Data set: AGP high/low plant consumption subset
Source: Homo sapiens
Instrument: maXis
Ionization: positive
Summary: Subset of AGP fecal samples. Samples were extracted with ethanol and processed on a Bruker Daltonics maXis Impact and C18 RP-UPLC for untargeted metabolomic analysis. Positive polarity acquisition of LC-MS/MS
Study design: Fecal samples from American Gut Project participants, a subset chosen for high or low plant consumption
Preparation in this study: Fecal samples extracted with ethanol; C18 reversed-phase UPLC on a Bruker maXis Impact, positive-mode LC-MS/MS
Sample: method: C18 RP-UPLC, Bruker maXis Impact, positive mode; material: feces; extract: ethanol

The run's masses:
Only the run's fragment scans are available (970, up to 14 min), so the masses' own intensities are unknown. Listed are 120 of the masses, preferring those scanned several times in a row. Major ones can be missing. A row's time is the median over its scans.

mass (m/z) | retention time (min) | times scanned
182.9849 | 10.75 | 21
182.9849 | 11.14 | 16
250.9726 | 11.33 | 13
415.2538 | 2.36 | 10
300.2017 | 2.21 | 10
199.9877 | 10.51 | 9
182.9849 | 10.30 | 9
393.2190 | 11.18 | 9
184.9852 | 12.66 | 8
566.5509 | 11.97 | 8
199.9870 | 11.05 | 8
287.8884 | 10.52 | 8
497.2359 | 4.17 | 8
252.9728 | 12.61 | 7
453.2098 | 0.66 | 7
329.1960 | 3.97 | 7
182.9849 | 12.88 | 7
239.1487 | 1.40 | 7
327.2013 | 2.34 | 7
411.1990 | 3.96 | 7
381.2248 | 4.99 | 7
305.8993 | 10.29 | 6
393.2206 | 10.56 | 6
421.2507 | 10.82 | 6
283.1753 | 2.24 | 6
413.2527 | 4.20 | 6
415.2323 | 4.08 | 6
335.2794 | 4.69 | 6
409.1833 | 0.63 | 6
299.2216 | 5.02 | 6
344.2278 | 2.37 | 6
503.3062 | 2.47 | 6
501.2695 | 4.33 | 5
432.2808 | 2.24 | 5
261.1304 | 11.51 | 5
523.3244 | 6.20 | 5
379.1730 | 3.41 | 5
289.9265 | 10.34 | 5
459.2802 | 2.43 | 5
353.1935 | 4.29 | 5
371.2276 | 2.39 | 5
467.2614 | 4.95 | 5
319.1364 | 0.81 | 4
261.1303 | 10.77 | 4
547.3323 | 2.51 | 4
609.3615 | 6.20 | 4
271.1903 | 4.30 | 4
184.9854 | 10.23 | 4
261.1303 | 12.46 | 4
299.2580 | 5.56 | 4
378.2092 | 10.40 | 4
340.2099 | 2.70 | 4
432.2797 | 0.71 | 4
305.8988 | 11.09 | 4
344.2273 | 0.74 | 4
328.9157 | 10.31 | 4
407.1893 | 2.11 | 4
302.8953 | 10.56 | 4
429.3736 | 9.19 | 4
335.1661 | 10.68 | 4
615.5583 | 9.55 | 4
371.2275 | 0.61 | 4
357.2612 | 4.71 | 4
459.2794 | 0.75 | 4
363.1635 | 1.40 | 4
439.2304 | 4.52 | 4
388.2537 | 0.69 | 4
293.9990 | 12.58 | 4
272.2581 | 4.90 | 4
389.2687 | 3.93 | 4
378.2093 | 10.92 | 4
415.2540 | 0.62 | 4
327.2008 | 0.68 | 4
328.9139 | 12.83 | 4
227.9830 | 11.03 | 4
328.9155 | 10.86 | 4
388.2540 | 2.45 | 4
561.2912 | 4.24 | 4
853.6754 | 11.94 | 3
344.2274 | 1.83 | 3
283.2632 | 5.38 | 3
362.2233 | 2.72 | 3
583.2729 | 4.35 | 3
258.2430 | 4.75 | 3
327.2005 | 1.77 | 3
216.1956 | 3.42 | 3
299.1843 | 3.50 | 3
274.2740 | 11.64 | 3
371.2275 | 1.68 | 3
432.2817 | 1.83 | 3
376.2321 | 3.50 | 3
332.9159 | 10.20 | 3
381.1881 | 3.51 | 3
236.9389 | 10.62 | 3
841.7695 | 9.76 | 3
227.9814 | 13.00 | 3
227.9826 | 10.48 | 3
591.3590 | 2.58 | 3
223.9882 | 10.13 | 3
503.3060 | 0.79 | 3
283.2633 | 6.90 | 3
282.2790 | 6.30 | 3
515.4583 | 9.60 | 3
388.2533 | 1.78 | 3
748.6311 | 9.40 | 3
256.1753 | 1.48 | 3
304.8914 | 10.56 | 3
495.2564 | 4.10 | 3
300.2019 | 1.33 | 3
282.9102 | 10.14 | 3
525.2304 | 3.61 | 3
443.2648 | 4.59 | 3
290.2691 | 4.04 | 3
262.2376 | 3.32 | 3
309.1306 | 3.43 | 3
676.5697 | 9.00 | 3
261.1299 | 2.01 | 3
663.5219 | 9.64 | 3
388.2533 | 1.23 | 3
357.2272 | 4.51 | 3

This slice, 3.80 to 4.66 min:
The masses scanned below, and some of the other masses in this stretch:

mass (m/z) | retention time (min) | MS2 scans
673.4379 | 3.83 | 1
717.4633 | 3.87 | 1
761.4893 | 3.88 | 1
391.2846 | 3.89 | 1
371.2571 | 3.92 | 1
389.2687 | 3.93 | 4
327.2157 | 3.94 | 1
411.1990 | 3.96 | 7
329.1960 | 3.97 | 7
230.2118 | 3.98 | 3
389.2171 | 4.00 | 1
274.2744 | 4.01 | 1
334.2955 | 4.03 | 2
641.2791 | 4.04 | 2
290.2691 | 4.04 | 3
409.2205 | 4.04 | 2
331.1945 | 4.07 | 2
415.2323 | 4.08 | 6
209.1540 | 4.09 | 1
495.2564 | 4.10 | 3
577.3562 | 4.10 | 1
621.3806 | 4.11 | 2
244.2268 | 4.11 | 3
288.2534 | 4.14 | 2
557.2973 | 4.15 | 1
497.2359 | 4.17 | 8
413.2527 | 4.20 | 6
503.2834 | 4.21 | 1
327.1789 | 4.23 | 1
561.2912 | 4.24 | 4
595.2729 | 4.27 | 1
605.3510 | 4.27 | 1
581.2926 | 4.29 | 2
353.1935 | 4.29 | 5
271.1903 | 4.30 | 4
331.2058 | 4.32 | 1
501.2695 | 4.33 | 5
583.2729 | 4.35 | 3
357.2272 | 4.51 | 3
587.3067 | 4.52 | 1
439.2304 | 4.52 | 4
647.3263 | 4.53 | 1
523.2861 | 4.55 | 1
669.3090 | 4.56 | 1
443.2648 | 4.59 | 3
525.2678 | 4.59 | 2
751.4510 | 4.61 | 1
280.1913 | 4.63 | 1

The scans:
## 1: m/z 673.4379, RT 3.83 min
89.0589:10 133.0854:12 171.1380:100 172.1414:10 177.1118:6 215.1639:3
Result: [M+H]+ of C32H64O14; best candidate, uncertain: CCCCCCCC(=O)OCCOCCOCCOCCOCCOCCOCCOCCOCCOCCOCCOCCO. Class: Fatty Acyls.
Structure candidates for C32H64O14 [M+H]+, most likely first: CCCCCCCC(=O)OCCOCCOCCOCCOCCOCCOCCOCCOCCOCCOCCOCCO, p=0.69 | CCCCC(CC)C(=O)OCCOCCOCCOCCOCCOCCOCCOCCOCCOCCOCCOCCO, p=0.08 | other, p=0.23

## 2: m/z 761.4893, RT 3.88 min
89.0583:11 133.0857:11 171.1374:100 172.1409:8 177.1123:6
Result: Peaks explained: 171.1374 C10H19O2+, 133.0857 C6H13O3+, 89.0583 C4H9O2+. [M+H]+ of C36H72O16; best candidate, uncertain: CCCCCCCC(=O)OCCOCCOCCOCCOCCOCCOCCOCCOCCOCCOCCOCCOCCOCCO.
Structure candidates for C36H72O16 [M+H]+, most likely first: CCCCCCCC(=O)OCCOCCOCCOCCOCCOCCOCCOCCOCCOCCOCCOCCOCCOCCO, p=0.70 | CCCCC(CC)C(=O)OCCOCCOCCOCCOCCOCCOCCOCCOCCOCCOCCOCCOCCOCCO, p=0.06 | other, p=0.24

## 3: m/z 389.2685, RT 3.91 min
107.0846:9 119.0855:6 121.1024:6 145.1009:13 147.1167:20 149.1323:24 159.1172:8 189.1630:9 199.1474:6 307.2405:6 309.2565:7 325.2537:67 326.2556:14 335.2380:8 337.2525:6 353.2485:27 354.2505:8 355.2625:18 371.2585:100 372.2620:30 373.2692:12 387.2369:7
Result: Composition C24H37O4+; not identified further. A better scan would help confirm this.

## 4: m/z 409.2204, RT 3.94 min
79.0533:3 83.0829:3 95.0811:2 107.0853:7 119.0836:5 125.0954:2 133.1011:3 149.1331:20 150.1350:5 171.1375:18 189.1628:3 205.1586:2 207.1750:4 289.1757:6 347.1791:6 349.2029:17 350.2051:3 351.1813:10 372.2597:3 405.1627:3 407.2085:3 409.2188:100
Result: Fragments with one fitting formula: 171.1375 C10H19O2+, 133.1011 C10H13+, 107.0853 C8H11+, 79.0533 C6H7+. No confident formula. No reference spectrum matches.

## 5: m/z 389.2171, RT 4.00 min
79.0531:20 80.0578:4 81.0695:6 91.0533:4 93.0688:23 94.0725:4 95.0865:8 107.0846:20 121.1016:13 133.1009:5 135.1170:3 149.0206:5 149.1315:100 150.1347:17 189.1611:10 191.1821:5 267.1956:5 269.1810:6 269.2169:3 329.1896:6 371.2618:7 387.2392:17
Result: Likely formula C19H32O8 ([M+H]+, ion C19H33O8+). This ion alone may not settle the call.

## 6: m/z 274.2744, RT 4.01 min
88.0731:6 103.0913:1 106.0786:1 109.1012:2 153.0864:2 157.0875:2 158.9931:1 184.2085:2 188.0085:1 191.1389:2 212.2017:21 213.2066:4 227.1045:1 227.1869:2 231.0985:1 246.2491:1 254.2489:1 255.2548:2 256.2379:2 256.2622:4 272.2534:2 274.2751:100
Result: Precursor loses H2O to 256.2622. No confident formula. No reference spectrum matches.

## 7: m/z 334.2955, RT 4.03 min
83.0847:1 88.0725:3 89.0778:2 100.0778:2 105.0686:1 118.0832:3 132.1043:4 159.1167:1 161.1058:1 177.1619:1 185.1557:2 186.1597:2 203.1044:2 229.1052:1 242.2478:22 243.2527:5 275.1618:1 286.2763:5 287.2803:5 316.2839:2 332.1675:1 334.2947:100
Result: Best ion formula, uncertain: C18H40NO4+.

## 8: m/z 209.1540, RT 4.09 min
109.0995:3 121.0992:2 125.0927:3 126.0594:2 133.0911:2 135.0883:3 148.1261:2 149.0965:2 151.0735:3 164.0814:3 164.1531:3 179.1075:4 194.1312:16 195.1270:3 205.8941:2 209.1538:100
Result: Composition C13H21O2+; not identified further. A better scan would help confirm this.

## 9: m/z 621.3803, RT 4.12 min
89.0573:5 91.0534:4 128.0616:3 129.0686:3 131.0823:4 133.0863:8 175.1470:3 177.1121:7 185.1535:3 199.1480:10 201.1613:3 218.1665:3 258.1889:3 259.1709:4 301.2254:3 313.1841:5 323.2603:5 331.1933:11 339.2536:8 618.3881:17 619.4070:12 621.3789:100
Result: Fragments with one fitting formula: 129.0686 C10H9+, 91.0534 C7H7+. Often a marker: 91.0534 (benzyl or tropylium); isomers are possible. No confident formula. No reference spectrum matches.

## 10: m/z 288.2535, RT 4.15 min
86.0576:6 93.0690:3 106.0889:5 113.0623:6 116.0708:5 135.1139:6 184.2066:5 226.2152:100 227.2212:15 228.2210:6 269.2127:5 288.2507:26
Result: Likely formula C16H33NO3 ([M+H]+, ion C16H34NO3+). A better scan would help confirm this.
Structure candidates for C16H33NO3 [M+H]+, most likely first: Lauryl diethanolamide, CCCCCCCCCCCC(=O)N(CCO)CCO, p=0.28 | other, p=0.72

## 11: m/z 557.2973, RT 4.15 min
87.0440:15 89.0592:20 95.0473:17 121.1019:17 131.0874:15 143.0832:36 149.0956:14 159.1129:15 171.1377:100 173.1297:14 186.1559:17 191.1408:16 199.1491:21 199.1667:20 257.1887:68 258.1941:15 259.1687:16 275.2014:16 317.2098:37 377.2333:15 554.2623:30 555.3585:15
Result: Precursor loses C6H12O6 to 377.2333. Fragments with one fitting formula: 171.1377 C10H19O2+, 149.0956 C10H13O+, 89.0592 C4H9O2+, 87.0440 C4H7O2+. Often a marker: 89.0592 (polyethylene glycol unit); isomers are possible. No confident formula. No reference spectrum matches.

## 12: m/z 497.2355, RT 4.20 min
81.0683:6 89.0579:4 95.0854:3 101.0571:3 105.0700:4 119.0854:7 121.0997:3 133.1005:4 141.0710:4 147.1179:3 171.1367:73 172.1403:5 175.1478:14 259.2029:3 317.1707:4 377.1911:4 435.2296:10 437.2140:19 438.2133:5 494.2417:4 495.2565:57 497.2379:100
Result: Precursor loses C2H4O2 to 437.2140. Fragments with one fitting formula: 133.1005 C10H13+, 119.0854 C9H11+, 105.0700 C8H9+. No confident formula. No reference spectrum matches.

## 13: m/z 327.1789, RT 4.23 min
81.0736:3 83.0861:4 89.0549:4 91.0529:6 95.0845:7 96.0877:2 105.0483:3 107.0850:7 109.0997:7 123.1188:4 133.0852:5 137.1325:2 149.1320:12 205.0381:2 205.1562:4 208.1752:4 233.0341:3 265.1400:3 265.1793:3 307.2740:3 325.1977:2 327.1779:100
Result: Fragments with one fitting formula: 149.1320 C11H17+, 109.0997 C8H13+, 107.0850 C8H11+, 95.0845 C7H11+, 91.0529 C7H7+. Often a marker: 91.0529 (benzyl or tropylium); isomers are possible. Tentative formulas, best first: C17H27O6+ 0.19. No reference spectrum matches.

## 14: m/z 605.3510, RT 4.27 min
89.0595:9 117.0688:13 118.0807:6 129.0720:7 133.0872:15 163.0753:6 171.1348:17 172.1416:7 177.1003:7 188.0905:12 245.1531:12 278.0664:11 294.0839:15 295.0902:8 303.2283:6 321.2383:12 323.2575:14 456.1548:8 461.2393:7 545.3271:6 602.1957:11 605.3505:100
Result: Precursor loses C2H4O2 to 545.3271. Fragments with one fitting formula: 117.0688 C9H9+, 89.0595 C4H9O2+. Often a marker: 89.0595 (polyethylene glycol unit); isomers are possible. No confident formula. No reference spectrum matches.

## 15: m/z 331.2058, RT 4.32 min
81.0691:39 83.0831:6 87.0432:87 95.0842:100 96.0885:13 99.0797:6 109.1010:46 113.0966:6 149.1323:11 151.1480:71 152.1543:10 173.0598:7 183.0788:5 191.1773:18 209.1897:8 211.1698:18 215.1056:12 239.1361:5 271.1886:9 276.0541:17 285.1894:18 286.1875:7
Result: Best ion formula, uncertain: C16H31N2O3S+. This spectrum alone may not be enough to confirm it.

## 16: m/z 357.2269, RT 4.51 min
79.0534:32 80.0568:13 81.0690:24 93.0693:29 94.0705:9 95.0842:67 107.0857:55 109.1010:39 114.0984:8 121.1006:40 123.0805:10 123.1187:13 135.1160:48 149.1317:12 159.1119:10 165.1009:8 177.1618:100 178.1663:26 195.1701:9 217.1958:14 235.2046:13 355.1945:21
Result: Precursor loses C6H12O6 to 177.1618. Likely formula C19H32O6 ([M+H]+, ion C19H33O6+).

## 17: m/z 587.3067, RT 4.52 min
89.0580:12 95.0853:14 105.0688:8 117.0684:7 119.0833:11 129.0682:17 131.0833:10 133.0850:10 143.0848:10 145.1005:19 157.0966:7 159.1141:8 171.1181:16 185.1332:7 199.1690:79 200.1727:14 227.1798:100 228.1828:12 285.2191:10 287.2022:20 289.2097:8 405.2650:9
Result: Fragments with one fitting formula: 145.1005 C11H13+, 143.0848 C11H11+, 117.0684 C9H9+, 105.0688 C8H9+, 95.0853 C7H11+. No confident formula. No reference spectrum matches.

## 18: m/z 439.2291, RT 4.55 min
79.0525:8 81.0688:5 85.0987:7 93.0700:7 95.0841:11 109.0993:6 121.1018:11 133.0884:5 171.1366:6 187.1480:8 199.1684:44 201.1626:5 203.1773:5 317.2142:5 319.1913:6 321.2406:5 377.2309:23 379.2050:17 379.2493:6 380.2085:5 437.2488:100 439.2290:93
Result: Precursor loses C2H4O2 to 379.2050. Composition C21H36NaO8+; not identified further. A better scan would help confirm this.

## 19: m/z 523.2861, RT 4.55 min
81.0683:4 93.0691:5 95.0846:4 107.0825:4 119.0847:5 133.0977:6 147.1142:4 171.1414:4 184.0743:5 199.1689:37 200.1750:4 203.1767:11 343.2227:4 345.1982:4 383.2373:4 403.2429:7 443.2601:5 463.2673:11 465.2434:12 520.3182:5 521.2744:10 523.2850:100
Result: Precursor loses C6H12O6 to 343.2227. Fragments with one fitting formula: 119.0847 C9H11+, 95.0846 C7H11+, 93.0691 C7H9+. No confident formula. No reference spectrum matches.

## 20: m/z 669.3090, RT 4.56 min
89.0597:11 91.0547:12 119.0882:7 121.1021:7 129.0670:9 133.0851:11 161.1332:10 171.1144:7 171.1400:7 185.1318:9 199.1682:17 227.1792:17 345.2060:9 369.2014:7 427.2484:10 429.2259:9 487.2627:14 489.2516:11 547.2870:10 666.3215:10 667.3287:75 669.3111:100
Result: Fragments with one fitting formula: 89.0597 C4H9O2+. No confident formula. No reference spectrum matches.

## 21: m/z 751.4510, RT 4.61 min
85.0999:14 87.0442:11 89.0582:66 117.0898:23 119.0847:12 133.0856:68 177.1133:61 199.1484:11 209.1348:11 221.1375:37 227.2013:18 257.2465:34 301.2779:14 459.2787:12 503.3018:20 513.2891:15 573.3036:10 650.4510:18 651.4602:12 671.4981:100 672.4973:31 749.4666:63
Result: Fragments with one fitting formula: 133.0856 C6H13O3+, 119.0847 C9H11+, 87.0442 C4H7O2+, 85.0999 C6H13+. Often a marker: 133.0856 (polyethylene glycol unit); isomers are possible. No confident formula. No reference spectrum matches.

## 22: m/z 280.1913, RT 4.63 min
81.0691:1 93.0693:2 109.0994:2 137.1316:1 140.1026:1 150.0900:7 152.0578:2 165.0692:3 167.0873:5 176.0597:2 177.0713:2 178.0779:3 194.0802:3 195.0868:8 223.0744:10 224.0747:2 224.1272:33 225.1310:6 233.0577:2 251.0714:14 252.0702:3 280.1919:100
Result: Precursor loses C4H8 to 224.1272. Fragments with one fitting formula: 93.0693 C7H9+. No confident formula. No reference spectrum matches.

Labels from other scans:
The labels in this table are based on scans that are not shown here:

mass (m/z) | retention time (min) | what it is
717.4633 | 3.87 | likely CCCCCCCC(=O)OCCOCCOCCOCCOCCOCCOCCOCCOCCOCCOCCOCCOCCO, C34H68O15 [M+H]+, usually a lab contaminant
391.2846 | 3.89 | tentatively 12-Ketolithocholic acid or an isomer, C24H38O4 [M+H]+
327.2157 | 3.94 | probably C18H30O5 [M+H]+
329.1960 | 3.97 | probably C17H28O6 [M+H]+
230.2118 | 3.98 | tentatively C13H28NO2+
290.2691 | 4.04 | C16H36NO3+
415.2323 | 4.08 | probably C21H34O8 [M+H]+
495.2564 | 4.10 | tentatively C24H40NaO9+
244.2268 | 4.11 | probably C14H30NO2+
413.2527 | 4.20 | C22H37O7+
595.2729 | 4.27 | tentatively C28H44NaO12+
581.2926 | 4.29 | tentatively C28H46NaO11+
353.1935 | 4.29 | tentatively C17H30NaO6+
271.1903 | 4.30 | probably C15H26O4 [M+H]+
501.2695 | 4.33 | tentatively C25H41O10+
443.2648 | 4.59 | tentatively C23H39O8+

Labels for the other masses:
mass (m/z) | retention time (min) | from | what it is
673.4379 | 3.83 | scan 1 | tentatively CCCCCCCC(=O)OCCOCCOCCOCCOCCOCCOCCOCCOCCOCCOCCOCCO, C32H64O14 [M+H]+, usually a lab contaminant
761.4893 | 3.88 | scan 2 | tentatively CCCCCCCC(=O)OCCOCCOCCOCCOCCOCCOCCOCCOCCOCCOCCOCCOCCOCCO, C36H72O16 [M+H]+, usually a lab contaminant
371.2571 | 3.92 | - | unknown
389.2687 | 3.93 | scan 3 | probably C24H37O4+
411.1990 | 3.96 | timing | probably [M+Na]+ of the molecule that gives 389.2171 (C19H32O8)
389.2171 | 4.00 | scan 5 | probably C19H32O8 [M+H]+
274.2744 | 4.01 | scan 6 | unknown
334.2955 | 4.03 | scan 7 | tentatively C18H40NO4+
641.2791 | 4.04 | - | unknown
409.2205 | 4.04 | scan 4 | unknown
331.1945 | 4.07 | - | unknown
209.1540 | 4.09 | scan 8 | probably C13H21O2+
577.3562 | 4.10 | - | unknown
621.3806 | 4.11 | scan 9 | unknown
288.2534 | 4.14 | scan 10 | probably C16H33NO3 [M+H]+
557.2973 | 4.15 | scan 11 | unknown
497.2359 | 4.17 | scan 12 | unknown
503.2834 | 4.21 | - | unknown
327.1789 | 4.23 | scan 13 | unknown
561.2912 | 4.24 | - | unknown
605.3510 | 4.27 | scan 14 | unknown
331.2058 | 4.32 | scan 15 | tentatively C16H31N2O3S+
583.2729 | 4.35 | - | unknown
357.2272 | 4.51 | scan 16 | probably C19H32O6 [M+H]+
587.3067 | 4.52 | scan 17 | unknown
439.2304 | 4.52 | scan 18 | probably C21H36NaO8+
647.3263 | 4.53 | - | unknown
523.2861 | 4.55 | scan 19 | unknown
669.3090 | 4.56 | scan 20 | unknown
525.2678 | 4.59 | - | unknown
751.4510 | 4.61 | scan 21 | unknown
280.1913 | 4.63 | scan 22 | unknown

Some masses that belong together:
- At 4.00 min, 2 masses probably come from one molecule, C19H32O8: 389.2171 [M+H]+ and 411.1990 [M+Na]+.